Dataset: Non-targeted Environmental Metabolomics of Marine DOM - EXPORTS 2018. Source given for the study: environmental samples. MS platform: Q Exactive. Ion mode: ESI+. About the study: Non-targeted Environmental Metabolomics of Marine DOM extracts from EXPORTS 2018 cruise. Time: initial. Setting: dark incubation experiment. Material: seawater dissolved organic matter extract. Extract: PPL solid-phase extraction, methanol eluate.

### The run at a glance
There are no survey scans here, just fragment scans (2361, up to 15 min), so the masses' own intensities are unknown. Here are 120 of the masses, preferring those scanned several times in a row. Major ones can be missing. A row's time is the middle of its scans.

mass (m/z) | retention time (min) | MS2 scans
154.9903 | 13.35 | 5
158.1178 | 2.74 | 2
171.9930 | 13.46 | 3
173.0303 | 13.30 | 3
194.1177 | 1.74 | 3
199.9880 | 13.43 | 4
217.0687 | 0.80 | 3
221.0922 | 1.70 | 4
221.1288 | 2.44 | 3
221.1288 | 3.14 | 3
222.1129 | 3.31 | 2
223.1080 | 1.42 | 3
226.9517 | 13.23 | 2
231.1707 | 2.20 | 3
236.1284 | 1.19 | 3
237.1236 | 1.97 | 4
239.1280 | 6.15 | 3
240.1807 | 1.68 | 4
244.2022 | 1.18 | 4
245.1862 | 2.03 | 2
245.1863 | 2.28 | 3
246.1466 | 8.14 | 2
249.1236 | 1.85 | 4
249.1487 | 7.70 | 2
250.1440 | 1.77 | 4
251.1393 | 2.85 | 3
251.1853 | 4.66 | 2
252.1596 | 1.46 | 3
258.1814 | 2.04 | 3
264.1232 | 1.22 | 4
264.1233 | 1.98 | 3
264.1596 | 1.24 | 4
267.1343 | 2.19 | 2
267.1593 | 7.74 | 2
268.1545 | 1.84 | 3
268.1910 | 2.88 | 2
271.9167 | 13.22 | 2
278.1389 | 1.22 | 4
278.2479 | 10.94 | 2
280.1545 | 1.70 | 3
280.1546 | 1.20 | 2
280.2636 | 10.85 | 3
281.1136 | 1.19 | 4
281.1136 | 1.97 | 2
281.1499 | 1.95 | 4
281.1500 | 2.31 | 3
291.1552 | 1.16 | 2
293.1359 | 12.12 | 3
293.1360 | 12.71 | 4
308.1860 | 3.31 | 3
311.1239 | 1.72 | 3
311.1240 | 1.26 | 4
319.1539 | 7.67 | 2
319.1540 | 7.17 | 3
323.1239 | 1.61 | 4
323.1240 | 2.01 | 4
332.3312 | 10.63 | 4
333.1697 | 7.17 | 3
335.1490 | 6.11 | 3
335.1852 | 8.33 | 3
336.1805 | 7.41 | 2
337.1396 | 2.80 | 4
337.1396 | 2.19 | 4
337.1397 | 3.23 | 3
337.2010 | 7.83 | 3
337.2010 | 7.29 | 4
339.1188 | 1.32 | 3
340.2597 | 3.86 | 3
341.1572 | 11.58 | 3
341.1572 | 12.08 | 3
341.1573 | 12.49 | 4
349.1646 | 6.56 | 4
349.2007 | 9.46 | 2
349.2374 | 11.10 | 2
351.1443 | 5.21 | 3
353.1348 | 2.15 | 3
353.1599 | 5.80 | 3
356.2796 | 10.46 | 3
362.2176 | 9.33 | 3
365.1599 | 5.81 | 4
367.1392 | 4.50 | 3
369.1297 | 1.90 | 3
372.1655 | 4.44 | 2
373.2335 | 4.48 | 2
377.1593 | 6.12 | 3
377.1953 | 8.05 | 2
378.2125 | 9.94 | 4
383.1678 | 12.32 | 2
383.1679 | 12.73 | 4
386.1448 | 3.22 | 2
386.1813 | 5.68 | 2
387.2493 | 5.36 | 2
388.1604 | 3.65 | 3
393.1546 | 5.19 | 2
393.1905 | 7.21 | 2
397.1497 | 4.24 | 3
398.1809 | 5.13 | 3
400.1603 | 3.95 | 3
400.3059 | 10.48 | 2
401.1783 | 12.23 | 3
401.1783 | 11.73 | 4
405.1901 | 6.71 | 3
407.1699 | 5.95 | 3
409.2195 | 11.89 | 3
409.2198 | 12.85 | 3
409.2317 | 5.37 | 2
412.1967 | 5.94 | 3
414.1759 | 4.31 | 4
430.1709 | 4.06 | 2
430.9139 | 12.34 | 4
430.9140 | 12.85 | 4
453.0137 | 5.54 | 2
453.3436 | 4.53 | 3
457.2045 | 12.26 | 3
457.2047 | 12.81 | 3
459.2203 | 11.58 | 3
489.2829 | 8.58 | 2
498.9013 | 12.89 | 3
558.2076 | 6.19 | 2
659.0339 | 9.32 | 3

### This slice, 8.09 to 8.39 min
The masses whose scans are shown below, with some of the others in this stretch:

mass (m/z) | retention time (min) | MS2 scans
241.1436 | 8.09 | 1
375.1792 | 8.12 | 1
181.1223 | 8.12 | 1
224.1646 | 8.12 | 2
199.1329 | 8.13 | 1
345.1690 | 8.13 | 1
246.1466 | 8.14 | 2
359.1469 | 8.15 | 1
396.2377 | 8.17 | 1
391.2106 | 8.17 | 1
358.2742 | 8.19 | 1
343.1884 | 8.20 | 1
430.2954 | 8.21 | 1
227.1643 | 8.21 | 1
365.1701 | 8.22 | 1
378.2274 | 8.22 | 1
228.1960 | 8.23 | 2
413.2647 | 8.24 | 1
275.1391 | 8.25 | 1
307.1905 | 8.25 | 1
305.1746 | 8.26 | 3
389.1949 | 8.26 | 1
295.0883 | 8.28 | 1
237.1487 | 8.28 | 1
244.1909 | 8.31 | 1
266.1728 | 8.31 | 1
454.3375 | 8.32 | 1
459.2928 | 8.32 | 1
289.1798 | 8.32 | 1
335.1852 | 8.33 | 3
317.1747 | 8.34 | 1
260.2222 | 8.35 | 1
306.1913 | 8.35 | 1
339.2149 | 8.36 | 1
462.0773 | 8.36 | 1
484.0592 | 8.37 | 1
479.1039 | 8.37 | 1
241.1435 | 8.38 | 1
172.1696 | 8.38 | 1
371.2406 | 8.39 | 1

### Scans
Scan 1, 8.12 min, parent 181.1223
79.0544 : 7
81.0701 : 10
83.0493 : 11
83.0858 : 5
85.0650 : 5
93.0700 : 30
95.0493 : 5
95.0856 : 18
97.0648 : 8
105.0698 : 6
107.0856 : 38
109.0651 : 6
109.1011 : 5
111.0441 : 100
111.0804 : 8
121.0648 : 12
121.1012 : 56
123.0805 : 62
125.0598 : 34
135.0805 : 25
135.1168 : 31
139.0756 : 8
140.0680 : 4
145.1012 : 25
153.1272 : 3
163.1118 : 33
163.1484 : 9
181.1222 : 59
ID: Composition C11H17O2+; not identified further.
Annotated peaks:
181.1222 = precursor
163.1118 = C11H15O+ loss of H2O
145.1012 = C11H13+ loss of 2 H2O
139.0756 = C8H11O2+ loss of C3H6
135.1168 = C10H15+ loss of CH2O2
135.0805 = C9H11O+ loss of C2H6O
125.0598 = C7H9O2+ loss of C4H8
121.1012 = C9H13+ loss of C2H4O2
121.0648 = C8H9O+ loss of C3H8O
111.0804 = C7H11O+ loss of C4H6O
111.0441 = C6H7O2+ loss of C5H10
109.1011 = C8H13+ loss of C3H4O2
109.0651 = C7H9O+ loss of C4H8O
107.0856 = C8H11+ loss of C3H6O2
105.0698 = C8H9+ loss of C3H8O2
97.0648 = C6H9O+ loss of C5H8O
95.0856 = C7H11+ loss of C4H6O2
95.0493 = C6H7O+ loss of C5H10O
93.0700 = C7H9+ loss of C4H8O2
85.0650 = C5H9O+ loss of C6H8O
83.0858 = C6H11+ loss of C5H6O2
83.0493 = C5H7O+ loss of C6H10O
81.0701 = C6H9+ loss of C5H8O2
79.0544 = C6H7+ loss of C5H10O2

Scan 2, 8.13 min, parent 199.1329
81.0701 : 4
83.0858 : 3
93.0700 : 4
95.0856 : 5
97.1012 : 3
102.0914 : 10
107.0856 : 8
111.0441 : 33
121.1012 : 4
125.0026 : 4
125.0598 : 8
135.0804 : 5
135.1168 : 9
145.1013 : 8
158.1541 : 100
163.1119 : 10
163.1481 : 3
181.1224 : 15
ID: Ion C11H19O3+, likely [M+H]+ of C11H18O3; structure open. Some main peaks are unassigned, so the spectrum may be mixed.

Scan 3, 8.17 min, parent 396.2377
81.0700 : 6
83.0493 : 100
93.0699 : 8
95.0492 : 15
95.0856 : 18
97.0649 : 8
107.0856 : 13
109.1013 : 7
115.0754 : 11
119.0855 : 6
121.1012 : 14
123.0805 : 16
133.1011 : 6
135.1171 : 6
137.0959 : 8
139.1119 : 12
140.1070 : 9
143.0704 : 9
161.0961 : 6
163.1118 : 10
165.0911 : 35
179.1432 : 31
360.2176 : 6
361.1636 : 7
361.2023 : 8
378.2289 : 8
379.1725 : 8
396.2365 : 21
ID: Composition C21H34NO6+; not identified further.
Annotated peaks:
396.2365 = precursor
378.2289 = C21H32NO5+ loss of H2O
360.2176 = C21H30NO4+ loss of 2 H2O
179.1432 = C12H19O+
165.0911 = C10H13O2+
163.1118 = C11H15O+
161.0961 = C11H13O+
143.0704 = C7H11O3+
140.1070 = C8H14NO+
139.1119 = C9H15O+
137.0959 = C9H13O+
135.1171 = C10H15+
133.1011 = C10H13+
121.1012 = C9H13+
119.0855 = C9H11+
115.0754 = C6H11O2+
109.1013 = C8H13+
107.0856 = C8H11+
97.0649 = C6H9O+
95.0856 = C7H11+
95.0492 = C6H7O+
93.0699 = C7H9+
83.0493 = C5H7O+
81.0700 = C6H9+

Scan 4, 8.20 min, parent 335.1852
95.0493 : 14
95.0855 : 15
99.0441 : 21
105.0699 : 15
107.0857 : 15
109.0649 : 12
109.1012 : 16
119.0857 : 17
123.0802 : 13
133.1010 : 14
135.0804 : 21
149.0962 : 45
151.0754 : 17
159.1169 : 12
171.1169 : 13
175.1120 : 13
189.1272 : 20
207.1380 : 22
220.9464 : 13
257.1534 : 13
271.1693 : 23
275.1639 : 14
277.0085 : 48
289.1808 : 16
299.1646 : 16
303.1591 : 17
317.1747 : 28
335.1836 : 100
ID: Composition C19H27O5+; not identified further.
Annotated peaks:
335.1836 = precursor
317.1747 = C19H25O4+ loss of H2O
303.1591 = C18H23O4+ loss of CH4O
299.1646 = C19H23O3+ loss of 2 H2O
289.1808 = C18H25O3+ loss of CH2O2
275.1639 = C17H23O3+ loss of C2H4O2
271.1693 = C18H23O2+ loss of CH2O2 + H2O
257.1534 = C17H21O2+ loss of C2H6O3
207.1380 = C13H19O2+ loss of C6H8O3
189.1272 = C13H17O+ loss of C6H10O4
175.1120 = C12H15O+ loss of C7H12O4
171.1169 = C13H15+ loss of C6H12O5
159.1169 = C12H15+ loss of C7H12O5
151.0754 = C9H11O2+ loss of C10H16O3
149.0962 = C10H13O+ loss of C9H14O4
135.0804 = C9H11O+
133.1010 = C10H13+
119.0857 = C9H11+
109.1012 = C8H13+
109.0649 = C7H9O+
107.0857 = C8H11+
105.0699 = C8H9+
99.0441 = C5H7O2+
95.0855 = C7H11+
95.0493 = C6H7O+

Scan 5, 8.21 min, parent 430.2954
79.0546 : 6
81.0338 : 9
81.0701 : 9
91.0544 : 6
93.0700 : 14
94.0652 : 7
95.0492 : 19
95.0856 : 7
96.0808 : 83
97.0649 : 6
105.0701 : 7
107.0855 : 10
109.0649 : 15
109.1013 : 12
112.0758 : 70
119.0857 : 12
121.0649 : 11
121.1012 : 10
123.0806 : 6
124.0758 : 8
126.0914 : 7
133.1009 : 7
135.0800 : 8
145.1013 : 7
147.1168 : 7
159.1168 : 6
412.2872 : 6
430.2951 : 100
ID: Composition C26H40NO4+; not identified further.
Annotated peaks:
430.2951 = precursor
159.1168 = C12H15+
147.1168 = C11H15+
145.1013 = C11H13+
135.0800 = C9H11O+
133.1009 = C10H13+
126.0914 = C7H12NO+
124.0758 = C7H10NO+
121.1012 = C9H13+
121.0649 = C8H9O+
119.0857 = C9H11+
112.0758 = C6H10NO+
109.1013 = C8H13+
109.0649 = C7H9O+
107.0855 = C8H11+
105.0701 = C8H9+
97.0649 = C6H9O+
96.0808 = C6H10N+
95.0856 = C7H11+
95.0492 = C6H7O+
94.0652 = C6H8N+
93.0700 = C7H9+
91.0544 = C7H7+
81.0701 = C6H9+
81.0338 = C5H5O+
79.0546 = C6H7+

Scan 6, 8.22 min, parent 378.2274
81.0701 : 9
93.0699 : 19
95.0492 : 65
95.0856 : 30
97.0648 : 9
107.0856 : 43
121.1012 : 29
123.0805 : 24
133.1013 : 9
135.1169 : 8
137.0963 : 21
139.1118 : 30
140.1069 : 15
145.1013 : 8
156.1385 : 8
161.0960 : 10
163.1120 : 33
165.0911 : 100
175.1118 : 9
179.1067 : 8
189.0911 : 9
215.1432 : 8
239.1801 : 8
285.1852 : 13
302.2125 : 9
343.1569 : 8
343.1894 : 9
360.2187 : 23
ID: Composition C21H32NO5+; not identified further.
Annotated peaks:
302.2125 = C19H28NO2+ loss of C2H4O3
285.1852 = C19H25O2+ loss of C2H7NO3
239.1801 = C18H23+ loss of C3H9NO5
215.1432 = C15H19O+ loss of C6H13NO4
189.0911 = C12H13O2+ loss of C9H19NO3
179.1067 = C11H15O2+ loss of C10H17NO3
175.1118 = C12H15O+
165.0911 = C10H13O2+
163.1120 = C11H15O+
161.0960 = C11H13O+
156.1385 = C9H18NO+
145.1013 = C11H13+
140.1069 = C8H14NO+
139.1118 = C9H15O+
137.0963 = C9H13O+
135.1169 = C10H15+
133.1013 = C10H13+
121.1012 = C9H13+
107.0856 = C8H11+
97.0648 = C6H9O+
95.0856 = C7H11+
95.0492 = C6H7O+
93.0699 = C7H9+
81.0701 = C6H9+

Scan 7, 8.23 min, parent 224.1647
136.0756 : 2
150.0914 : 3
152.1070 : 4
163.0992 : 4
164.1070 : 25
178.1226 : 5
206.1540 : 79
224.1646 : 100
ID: Ion C13H22NO2+, likely [M+H]+ of C13H21NO2; structure open.
Annotated peaks:
224.1646 = precursor
206.1540 = C13H20NO+ loss of H2O
178.1226 = C11H16NO+ loss of C2H6O
164.1070 = C10H14NO+ loss of C3H8O
152.1070 = C9H14NO+ loss of C4H8O

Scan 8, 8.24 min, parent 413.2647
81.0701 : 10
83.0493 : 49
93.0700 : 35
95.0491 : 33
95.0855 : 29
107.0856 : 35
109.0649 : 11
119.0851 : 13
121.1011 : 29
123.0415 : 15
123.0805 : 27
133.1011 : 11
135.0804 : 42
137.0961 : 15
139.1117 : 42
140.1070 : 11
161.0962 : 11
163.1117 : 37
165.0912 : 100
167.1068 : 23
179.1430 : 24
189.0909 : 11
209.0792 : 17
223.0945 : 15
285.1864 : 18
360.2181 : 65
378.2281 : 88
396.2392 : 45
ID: Composition C21H37N2O6+; not identified further.
Annotated peaks:
396.2392 = C21H34NO6+ loss of NH3
378.2281 = C21H32NO5+ loss of H2O + NH3
360.2181 = C21H30NO4+ loss of 2 H2O + NH3
189.0909 = C12H13O2+
179.1430 = C12H19O+
167.1068 = C10H15O2+
165.0912 = C10H13O2+
163.1117 = C11H15O+
161.0962 = C11H13O+
140.1070 = C8H14NO+
139.1117 = C9H15O+
137.0961 = C9H13O+
135.0804 = C9H11O+
133.1011 = C10H13+
121.1011 = C9H13+
119.0851 = C9H11+
109.0649 = C7H9O+
107.0856 = C8H11+
95.0855 = C7H11+
95.0491 = C6H7O+
93.0700 = C7H9+
83.0493 = C5H7O+
81.0701 = C6H9+

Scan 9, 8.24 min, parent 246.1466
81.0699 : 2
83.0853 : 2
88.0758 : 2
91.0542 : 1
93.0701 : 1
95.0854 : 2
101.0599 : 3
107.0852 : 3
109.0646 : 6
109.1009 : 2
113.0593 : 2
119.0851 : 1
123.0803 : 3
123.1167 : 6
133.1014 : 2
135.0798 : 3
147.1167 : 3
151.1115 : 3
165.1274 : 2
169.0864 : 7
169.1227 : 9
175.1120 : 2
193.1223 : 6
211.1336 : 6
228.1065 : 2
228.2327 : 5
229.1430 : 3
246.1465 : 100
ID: Comes out with scan 7, and together they fit one molecule, C13H21NO2, as [M+H]+ there and [M+Na]+ here. The ion is then C13H21NNaO2+.
Annotated peaks:
246.1465 = precursor
229.1430 = C13H20NNaO+•
193.1223 = C12H17O2+ loss of CH4NNa
175.1120 = C12H15O+
169.1227 = C10H17O2+ loss of C3H4NNa
165.1274 = C11H17O+ loss of C2H4NNaO
151.1115 = C10H15O+ loss of C3H6NNaO
147.1167 = C11H15+ loss of C2H6NNaO2
135.0798 = C9H11O+ loss of C4H10NNaO
133.1014 = C10H13+ loss of C3H8NNaO2
123.1167 = C9H15+ loss of C4H6NNaO2
119.0851 = C9H11+ loss of C4H10NNaO2
113.0593 = C6H9O2+ loss of C7H12NNa
109.1009 = C8H13+ loss of C5H8NNaO2
109.0646 = C7H9O+ loss of C6H12NNaO
107.0852 = C8H11+ loss of C5H10NNaO2
101.0599 = C5H9O2+ loss of C8H12NNa
95.0854 = C7H11+ loss of C6H10NNaO2
93.0701 = C7H9+ loss of C6H12NNaO2
91.0542 = C7H7+ loss of C6H14NNaO2
88.0758 = C4H10NO+ loss of C9H11NaO
83.0853 = C6H11+ loss of C7H10NNaO2
81.0699 = C6H9+ loss of C7H12NNaO2

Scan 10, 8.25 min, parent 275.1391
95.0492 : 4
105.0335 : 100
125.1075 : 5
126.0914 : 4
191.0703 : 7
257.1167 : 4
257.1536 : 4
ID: Ion C15H19N2O3+, likely [M+H]+ of C15H18N2O3; structure open. Another ion of the same compound would help confirm this.
Annotated peaks:
191.0703 = C11H11O3+ loss of C4H8N2
125.1075 = C7H13N2+ loss of C8H6O3
105.0335 = C7H5O+ loss of C8H14N2O2
95.0492 = C6H7O+ loss of C9H12N2O2

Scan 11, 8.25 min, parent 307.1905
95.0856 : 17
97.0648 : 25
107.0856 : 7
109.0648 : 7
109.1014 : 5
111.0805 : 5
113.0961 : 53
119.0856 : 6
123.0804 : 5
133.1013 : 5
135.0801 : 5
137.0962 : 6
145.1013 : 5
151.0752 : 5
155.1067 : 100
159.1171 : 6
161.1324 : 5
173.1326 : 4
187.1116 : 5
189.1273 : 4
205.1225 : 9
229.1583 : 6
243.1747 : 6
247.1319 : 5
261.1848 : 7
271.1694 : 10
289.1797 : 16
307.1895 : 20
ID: Composition C18H27O4+; not identified further.
Annotated peaks:
307.1895 = precursor
289.1797 = C18H25O3+ loss of H2O
271.1694 = C18H23O2+ loss of 2 H2O
261.1848 = C17H25O2+ loss of CH2O2
243.1747 = C17H23O+ loss of CH2O2 + H2O
229.1583 = C16H21O+ loss of C2H6O3
205.1225 = C13H17O2+ loss of C5H10O2
189.1273 = C13H17O+ loss of C5H10O3
187.1116 = C13H15O+ loss of C5H12O3
173.1326 = C13H17+ loss of C5H10O4
161.1324 = C12H17+ loss of C6H10O4
159.1171 = C12H15+ loss of C6H12O4
155.1067 = C9H15O2+ loss of C9H12O2
151.0752 = C9H11O2+ loss of C9H16O2
145.1013 = C11H13+ loss of C7H14O4
137.0962 = C9H13O+ loss of C9H14O3
135.0801 = C9H11O+ loss of C9H16O3
133.1013 = C10H13+ loss of C8H14O4
119.0856 = C9H11+ loss of C9H16O4
113.0961 = C7H13O+ loss of C11H14O3
111.0805 = C7H11O+ loss of C11H16O3
109.1014 = C8H13+ loss of C10H14O4
109.0648 = C7H9O+ loss of C11H18O3
107.0856 = C8H11+
97.0648 = C6H9O+
95.0856 = C7H11+

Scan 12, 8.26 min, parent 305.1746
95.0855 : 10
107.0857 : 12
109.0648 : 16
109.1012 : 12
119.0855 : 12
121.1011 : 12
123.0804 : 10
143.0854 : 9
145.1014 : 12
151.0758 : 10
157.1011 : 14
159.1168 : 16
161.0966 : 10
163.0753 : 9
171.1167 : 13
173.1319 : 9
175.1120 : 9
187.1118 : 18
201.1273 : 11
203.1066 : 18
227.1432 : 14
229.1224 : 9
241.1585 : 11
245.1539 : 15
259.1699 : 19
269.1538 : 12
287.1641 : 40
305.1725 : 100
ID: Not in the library, but it fragments like parthenolide (C=C1C(=O)OC2C1CCC(C)=CCCC1(C)OC21) offset by +56.0262 = +C3H4O. (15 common, 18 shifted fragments) So [M+H]+ of C18H24O4. The formula is firmer than the structure.
Annotated peaks:
305.1725 = precursor
287.1641 = C18H23O3+ loss of H2O
269.1538 = C18H21O2+ loss of 2 H2O
259.1699 = C17H23O2+ loss of CH2O2
245.1539 = C16H21O2+ loss of C2H4O2
241.1585 = C17H21O+ loss of CH2O2 + H2O
229.1224 = C15H17O2+ loss of C3H8O2
227.1432 = C16H19O+ loss of C2H6O3
203.1066 = C13H15O2+ loss of C5H10O2
201.1273 = C14H17O+ loss of C4H8O3
187.1118 = C13H15O+ loss of C5H10O3
175.1120 = C12H15O+ loss of C6H10O3
171.1167 = C13H15+ loss of C5H10O4
161.0966 = C11H13O+ loss of C7H12O3
159.1168 = C12H15+ loss of C6H10O4
157.1011 = C12H13+ loss of C6H12O4
151.0758 = C9H11O2+ loss of C9H14O2
145.1014 = C11H13+ loss of C7H12O4
143.0854 = C11H11+ loss of C7H14O4
121.1011 = C9H13+ loss of C9H12O4
119.0855 = C9H11+ loss of C9H14O4
109.1012 = C8H13+ loss of C10H12O4
109.0648 = C7H9O+ loss of C11H16O3
107.0857 = C8H11+ loss of C10H14O4
95.0855 = C7H11+

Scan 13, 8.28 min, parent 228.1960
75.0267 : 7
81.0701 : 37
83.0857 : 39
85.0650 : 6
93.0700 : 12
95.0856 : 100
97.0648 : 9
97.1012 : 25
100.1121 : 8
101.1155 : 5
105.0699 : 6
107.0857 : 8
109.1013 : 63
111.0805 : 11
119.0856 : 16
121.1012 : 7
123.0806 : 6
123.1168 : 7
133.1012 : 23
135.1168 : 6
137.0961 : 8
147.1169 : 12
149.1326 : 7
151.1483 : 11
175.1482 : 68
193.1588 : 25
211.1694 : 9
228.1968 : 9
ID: Composition C13H26NO2+; not identified further.
Annotated peaks:
228.1968 = precursor
211.1694 = C13H23O2+ loss of NH3
193.1588 = C13H21O+ loss of H2O + NH3
175.1482 = C13H19+ loss of 2 H2O + NH3
151.1483 = C11H19+ loss of C2H7NO2
149.1326 = C11H17+
147.1169 = C11H15+
135.1168 = C10H15+
133.1012 = C10H13+
123.1168 = C9H15+ loss of C4H11NO2
121.1012 = C9H13+
119.0856 = C9H11+
111.0805 = C7H11O+ loss of C6H15NO
109.1013 = C8H13+ loss of C5H13NO2
107.0857 = C8H11+
105.0699 = C8H9+
100.1121 = C6H14N+ loss of C7H12O2
97.1012 = C7H13+ loss of C6H13NO2
97.0648 = C6H9O+ loss of C7H17NO
95.0856 = C7H11+ loss of C6H15NO2
93.0700 = C7H9+
85.0650 = C5H9O+ loss of C8H17NO
83.0857 = C6H11+ loss of C7H15NO2
81.0701 = C6H9+ loss of C7H17NO2

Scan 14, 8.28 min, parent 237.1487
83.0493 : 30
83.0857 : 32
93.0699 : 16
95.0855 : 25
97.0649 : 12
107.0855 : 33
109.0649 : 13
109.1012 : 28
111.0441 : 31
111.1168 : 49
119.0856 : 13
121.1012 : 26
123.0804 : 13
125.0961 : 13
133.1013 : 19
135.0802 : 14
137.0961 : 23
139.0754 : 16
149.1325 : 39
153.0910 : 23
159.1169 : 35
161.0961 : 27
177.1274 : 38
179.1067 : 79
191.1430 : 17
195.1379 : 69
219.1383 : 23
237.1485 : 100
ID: Ion C14H21O3+, likely [M+H]+ of C14H20O3; structure open.
Annotated peaks:
237.1485 = precursor
219.1383 = C14H19O2+ loss of H2O
195.1379 = C12H19O2+ loss of C2H2O
191.1430 = C13H19O+ loss of CH2O2
179.1067 = C11H15O2+ loss of C3H6O
177.1274 = C12H17O+ loss of C2H4O2
161.0961 = C11H13O+ loss of C3H8O2
159.1169 = C12H15+ loss of C2H6O3
153.0910 = C9H13O2+ loss of C5H8O
149.1325 = C11H17+ loss of C3H4O3
139.0754 = C8H11O2+ loss of C6H10O
137.0961 = C9H13O+ loss of C5H8O2
135.0802 = C9H11O+ loss of C5H10O2
133.1013 = C10H13+ loss of C4H8O3
125.0961 = C8H13O+ loss of C6H8O2
121.1012 = C9H13+ loss of C5H8O3
119.0856 = C9H11+ loss of C5H10O3
111.1168 = C8H15+ loss of C6H6O3
111.0441 = C6H7O2+ loss of C8H14O
109.1012 = C8H13+ loss of C6H8O3
109.0649 = C7H9O+ loss of C7H12O2
107.0855 = C8H11+ loss of C6H10O3
97.0649 = C6H9O+ loss of C8H12O2
95.0855 = C7H11+ loss of C7H10O3
93.0699 = C7H9+ loss of C7H12O3
83.0857 = C6H11+ loss of C8H10O3
83.0493 = C5H7O+ loss of C9H14O2

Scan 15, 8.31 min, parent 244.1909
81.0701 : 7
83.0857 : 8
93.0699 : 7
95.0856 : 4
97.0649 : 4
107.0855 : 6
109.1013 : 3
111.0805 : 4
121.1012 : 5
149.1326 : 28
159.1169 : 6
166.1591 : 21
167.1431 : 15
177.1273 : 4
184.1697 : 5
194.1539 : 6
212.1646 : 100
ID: Ion C13H26NO3+, likely [M+H]+ of C13H25NO3; structure open.
Annotated peaks:
212.1646 = C12H22NO2+ loss of CH4O
194.1539 = C12H20NO+
184.1697 = C11H22NO+ loss of C2H4O2
167.1431 = C11H19O+ loss of C2H7NO2
166.1591 = C11H20N+ loss of C2H6O3
159.1169 = C12H15+
149.1326 = C11H17+
121.1012 = C9H13+
107.0855 = C8H11+
95.0856 = C7H11+ loss of C6H15NO3
93.0699 = C7H9+
83.0857 = C6H11+ loss of C7H15NO3
81.0701 = C6H9+ loss of C7H17NO3

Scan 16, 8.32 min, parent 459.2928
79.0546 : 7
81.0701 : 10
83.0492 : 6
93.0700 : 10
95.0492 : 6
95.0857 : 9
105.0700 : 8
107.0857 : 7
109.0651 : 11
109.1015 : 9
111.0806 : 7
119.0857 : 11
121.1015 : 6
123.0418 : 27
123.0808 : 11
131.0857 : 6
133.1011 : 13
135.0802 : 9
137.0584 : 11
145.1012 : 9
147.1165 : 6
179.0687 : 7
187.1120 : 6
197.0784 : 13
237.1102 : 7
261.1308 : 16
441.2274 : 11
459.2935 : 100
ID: Ion C22H44NaO8+, likely [M+Na]+ of C22H44O8; structure open. Another ion of the same compound would help confirm this.
Annotated peaks:
459.2935 = precursor
261.1308 = C10H22NaO6+ loss of C12H22O2
197.0784 = C8H14NaO4+
187.1120 = C13H15O+
147.1165 = C11H15+
145.1012 = C11H13+
137.0584 = C6H10NaO2+
135.0802 = C9H11O+
133.1011 = C10H13+
131.0857 = C10H11+
123.0418 = C5H8NaO2+
121.1015 = C9H13+
119.0857 = C9H11+
111.0806 = C7H11O+
109.1015 = C8H13+
109.0651 = C7H9O+
107.0857 = C8H11+
105.0700 = C8H9+
95.0857 = C7H11+
95.0492 = C6H7O+
93.0700 = C7H9+
83.0492 = C5H7O+
81.0701 = C6H9+
79.0546 = C6H7+

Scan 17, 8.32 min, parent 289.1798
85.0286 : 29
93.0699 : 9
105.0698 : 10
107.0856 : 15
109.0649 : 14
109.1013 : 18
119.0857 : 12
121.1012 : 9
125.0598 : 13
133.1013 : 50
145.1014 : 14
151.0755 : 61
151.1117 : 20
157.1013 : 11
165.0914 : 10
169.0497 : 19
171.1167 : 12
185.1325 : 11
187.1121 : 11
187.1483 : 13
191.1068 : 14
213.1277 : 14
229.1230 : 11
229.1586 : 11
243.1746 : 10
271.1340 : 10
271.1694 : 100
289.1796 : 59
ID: Composition C18H25O3+; not identified further.
Annotated peaks:
289.1796 = precursor
271.1694 = C18H23O2+ loss of H2O
243.1746 = C17H23O+ loss of CH2O2
229.1586 = C16H21O+ loss of C2H4O2
229.1230 = C15H17O2+ loss of C3H8O
213.1277 = C15H17O+ loss of C3H8O2
191.1068 = C12H15O2+ loss of C6H10O
187.1483 = C14H19+ loss of C4H6O3
187.1121 = C13H15O+ loss of C5H10O2
185.1325 = C14H17+ loss of C4H8O3
171.1167 = C13H15+ loss of C5H10O3
165.0914 = C10H13O2+ loss of C8H12O
157.1013 = C12H13+ loss of C6H12O3
151.1117 = C10H15O+ loss of C8H10O2
151.0755 = C9H11O2+ loss of C9H14O
145.1014 = C11H13+ loss of C7H12O3
133.1013 = C10H13+ loss of C8H12O3
125.0598 = C7H9O2+ loss of C11H16O
121.1012 = C9H13+ loss of C9H12O3
119.0857 = C9H11+ loss of C9H14O3
109.1013 = C8H13+ loss of C10H12O3
109.0649 = C7H9O+ loss of C11H16O2
107.0856 = C8H11+ loss of C10H14O3
105.0698 = C8H9+ loss of C10H16O3
93.0699 = C7H9+ loss of C11H16O3
85.0286 = C4H5O2+

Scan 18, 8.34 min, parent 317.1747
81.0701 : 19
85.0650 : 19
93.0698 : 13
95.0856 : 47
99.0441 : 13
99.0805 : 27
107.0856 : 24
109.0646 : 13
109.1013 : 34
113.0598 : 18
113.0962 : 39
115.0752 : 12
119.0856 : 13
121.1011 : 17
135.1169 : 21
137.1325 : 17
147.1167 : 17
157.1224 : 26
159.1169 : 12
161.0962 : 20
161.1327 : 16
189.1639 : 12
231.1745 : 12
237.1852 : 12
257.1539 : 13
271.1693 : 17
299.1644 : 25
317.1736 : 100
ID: Composition C19H25O4+; not identified further.
Annotated peaks:
317.1736 = precursor
299.1644 = C19H23O3+ loss of H2O
271.1693 = C18H23O2+ loss of CH2O2
257.1539 = C17H21O2+ loss of C2H4O2
231.1745 = C16H23O+ loss of C3H2O3
189.1639 = C14H21+ loss of C5H4O4
161.1327 = C12H17+ loss of C7H8O4
161.0962 = C11H13O+ loss of C8H12O3
159.1169 = C12H15+ loss of C7H10O4
157.1224 = C9H17O2+ loss of C10H8O2
147.1167 = C11H15+ loss of C8H10O4
137.1325 = C10H17+ loss of C9H8O4
135.1169 = C10H15+ loss of C9H10O4
121.1011 = C9H13+ loss of C10H12O4
119.0856 = C9H11+ loss of C10H14O4
115.0752 = C6H11O2+
113.0962 = C7H13O+
113.0598 = C6H9O2+
109.1013 = C8H13+
109.0646 = C7H9O+
107.0856 = C8H11+
99.0805 = C6H11O+
99.0441 = C5H7O2+
95.0856 = C7H11+
93.0698 = C7H9+
85.0650 = C5H9O+
81.0701 = C6H9+

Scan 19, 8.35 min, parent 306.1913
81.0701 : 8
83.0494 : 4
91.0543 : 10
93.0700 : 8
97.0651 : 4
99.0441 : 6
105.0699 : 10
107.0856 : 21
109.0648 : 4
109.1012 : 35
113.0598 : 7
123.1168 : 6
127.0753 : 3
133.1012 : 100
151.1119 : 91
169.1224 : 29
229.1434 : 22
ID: Ion C14H28NO6+, likely [M+NH4]+ of C14H24O6; structure open.
Annotated peaks:
229.1434 = C12H21O4+ loss of C2H7NO2
169.1224 = C10H17O2+ loss of C4H11NO4
151.1119 = C10H15O+
133.1012 = C10H13+
123.1168 = C9H15+ loss of C5H13NO6
113.0598 = C6H9O2+ loss of C8H19NO4
109.1012 = C8H13+ loss of C6H15NO6
107.0856 = C8H11+
105.0699 = C8H9+
99.0441 = C5H7O2+
97.0651 = C6H9O+
93.0700 = C7H9+
91.0543 = C7H7+
81.0701 = C6H9+

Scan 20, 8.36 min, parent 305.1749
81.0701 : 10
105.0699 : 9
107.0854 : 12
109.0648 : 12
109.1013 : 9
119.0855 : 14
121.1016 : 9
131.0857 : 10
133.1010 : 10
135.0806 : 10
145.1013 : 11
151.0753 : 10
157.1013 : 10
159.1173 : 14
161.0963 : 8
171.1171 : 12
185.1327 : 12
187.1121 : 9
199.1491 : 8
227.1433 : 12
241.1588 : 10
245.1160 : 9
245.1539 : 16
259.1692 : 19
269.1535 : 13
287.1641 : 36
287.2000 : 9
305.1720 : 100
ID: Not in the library, but it fragments like parthenolide (C=C1C(=O)OC2C1CCC(C)=CCCC1(C)OC21) offset by +56.0262 = +C3H4O. (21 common, 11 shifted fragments) Formula C18H24O4, [M+H]+. Treat the relationship as a lead only.
Annotated peaks:
305.1720 = precursor
287.1641 = C18H23O3+ loss of H2O
269.1535 = C18H21O2+ loss of 2 H2O
259.1692 = C17H23O2+ loss of CH2O2
245.1539 = C16H21O2+ loss of C2H4O2
241.1588 = C17H21O+ loss of CH2O2 + H2O
227.1433 = C16H19O+ loss of C2H6O3
187.1121 = C13H15O+ loss of C5H10O3
185.1327 = C14H17+ loss of C4H8O4
171.1171 = C13H15+ loss of C5H10O4
161.0963 = C11H13O+ loss of C7H12O3
159.1173 = C12H15+ loss of C6H10O4
157.1013 = C12H13+ loss of C6H12O4
151.0753 = C9H11O2+ loss of C9H14O2
145.1013 = C11H13+ loss of C7H12O4
135.0806 = C9H11O+ loss of C9H14O3
133.1010 = C10H13+ loss of C8H12O4
131.0857 = C10H11+ loss of C8H14O4
121.1016 = C9H13+ loss of C9H12O4
119.0855 = C9H11+ loss of C9H14O4
109.1013 = C8H13+ loss of C10H12O4
109.0648 = C7H9O+ loss of C11H16O3
107.0854 = C8H11+ loss of C10H14O4
105.0699 = C8H9+
81.0701 = C6H9+

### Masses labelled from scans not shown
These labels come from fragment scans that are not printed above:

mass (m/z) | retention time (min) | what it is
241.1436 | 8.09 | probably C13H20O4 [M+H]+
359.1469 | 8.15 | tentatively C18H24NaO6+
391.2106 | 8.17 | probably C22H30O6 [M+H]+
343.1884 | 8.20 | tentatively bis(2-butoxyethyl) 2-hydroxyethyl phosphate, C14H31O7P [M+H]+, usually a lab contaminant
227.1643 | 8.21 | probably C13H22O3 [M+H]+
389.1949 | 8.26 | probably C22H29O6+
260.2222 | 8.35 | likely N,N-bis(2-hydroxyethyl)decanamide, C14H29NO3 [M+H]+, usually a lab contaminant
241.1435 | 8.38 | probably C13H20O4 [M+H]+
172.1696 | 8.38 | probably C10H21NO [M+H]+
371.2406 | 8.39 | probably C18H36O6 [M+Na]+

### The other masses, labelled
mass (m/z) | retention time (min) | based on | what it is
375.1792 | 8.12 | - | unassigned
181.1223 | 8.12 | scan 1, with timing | probably [M+H-H2O]+ of the molecule that gives 199.1329 (C11H18O3)
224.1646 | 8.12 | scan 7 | probably C13H21NO2 [M+H]+
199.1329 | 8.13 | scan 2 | probably C11H18O3 [M+H]+ (the spectrum may be mixed)
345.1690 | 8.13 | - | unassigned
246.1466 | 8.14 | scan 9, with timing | probably [M+Na]+ of the molecule that gives 224.1646 (C13H21NO2)
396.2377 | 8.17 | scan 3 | C21H34NO6+
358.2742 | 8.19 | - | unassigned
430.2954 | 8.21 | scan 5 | C26H40NO4+
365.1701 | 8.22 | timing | probably [M+Na]+ of the molecule that gives 343.1884 (tentatively bis(2-butoxyethyl) 2-hydroxyethyl phosphate), usually a lab contaminant
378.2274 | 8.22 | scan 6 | C21H32NO5+
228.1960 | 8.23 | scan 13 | C13H26NO2+
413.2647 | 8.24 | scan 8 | C21H37N2O6+
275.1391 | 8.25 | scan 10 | probably C15H18N2O3 [M+H]+
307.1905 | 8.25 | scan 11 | C18H27O4+
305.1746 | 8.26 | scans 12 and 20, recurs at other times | probably C18H24O4 [M+H]+ (perhaps background, or a peak's tail)
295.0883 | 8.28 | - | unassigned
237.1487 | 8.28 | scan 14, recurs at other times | probably C14H20O3 [M+H]+ (perhaps background, or a peak's tail)
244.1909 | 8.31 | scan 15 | probably C13H25NO3 [M+H]+
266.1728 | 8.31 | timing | probably [M+Na]+ of the molecule that gives 244.1909 (C13H25NO3)
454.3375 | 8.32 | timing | probably [M+NH4]+ of the molecule that gives 459.2928 (C22H44O8)
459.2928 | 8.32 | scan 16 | probably C22H44O8 [M+Na]+
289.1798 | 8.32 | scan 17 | C18H25O3+
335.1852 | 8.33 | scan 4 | C19H27O5+
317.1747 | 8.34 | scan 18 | C19H25O4+
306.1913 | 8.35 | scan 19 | probably C14H24O6 [M+NH4]+
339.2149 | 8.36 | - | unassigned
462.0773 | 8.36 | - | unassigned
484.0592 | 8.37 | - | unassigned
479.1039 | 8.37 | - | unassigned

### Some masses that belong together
- At 8.12 min, 2 masses probably come from one molecule, C13H21NO2: 224.1646 [M+H]+ and 246.1466 [M+Na]+.
- At 8.13 min, 2 masses probably come from one molecule, C11H18O3: 199.1329 [M+H]+ and 181.1223 [M+H-H2O]+.
- At 8.20 min, 2 masses probably come from one molecule, tentatively bis(2-butoxyethyl) 2-hydroxyethyl phosphate (C14H31O7P), usually a lab contaminant: 343.1884 [M+H]+ and 365.1701 [M+Na]+.
- At 8.31 min, 2 masses probably come from one molecule, C13H25NO3: 244.1909 [M+H]+ and 266.1728 [M+Na]+.
- At 8.32 min, 2 masses probably come from one molecule, C22H44O8: 459.2928 [M+Na]+ and 454.3375 [M+NH4]+.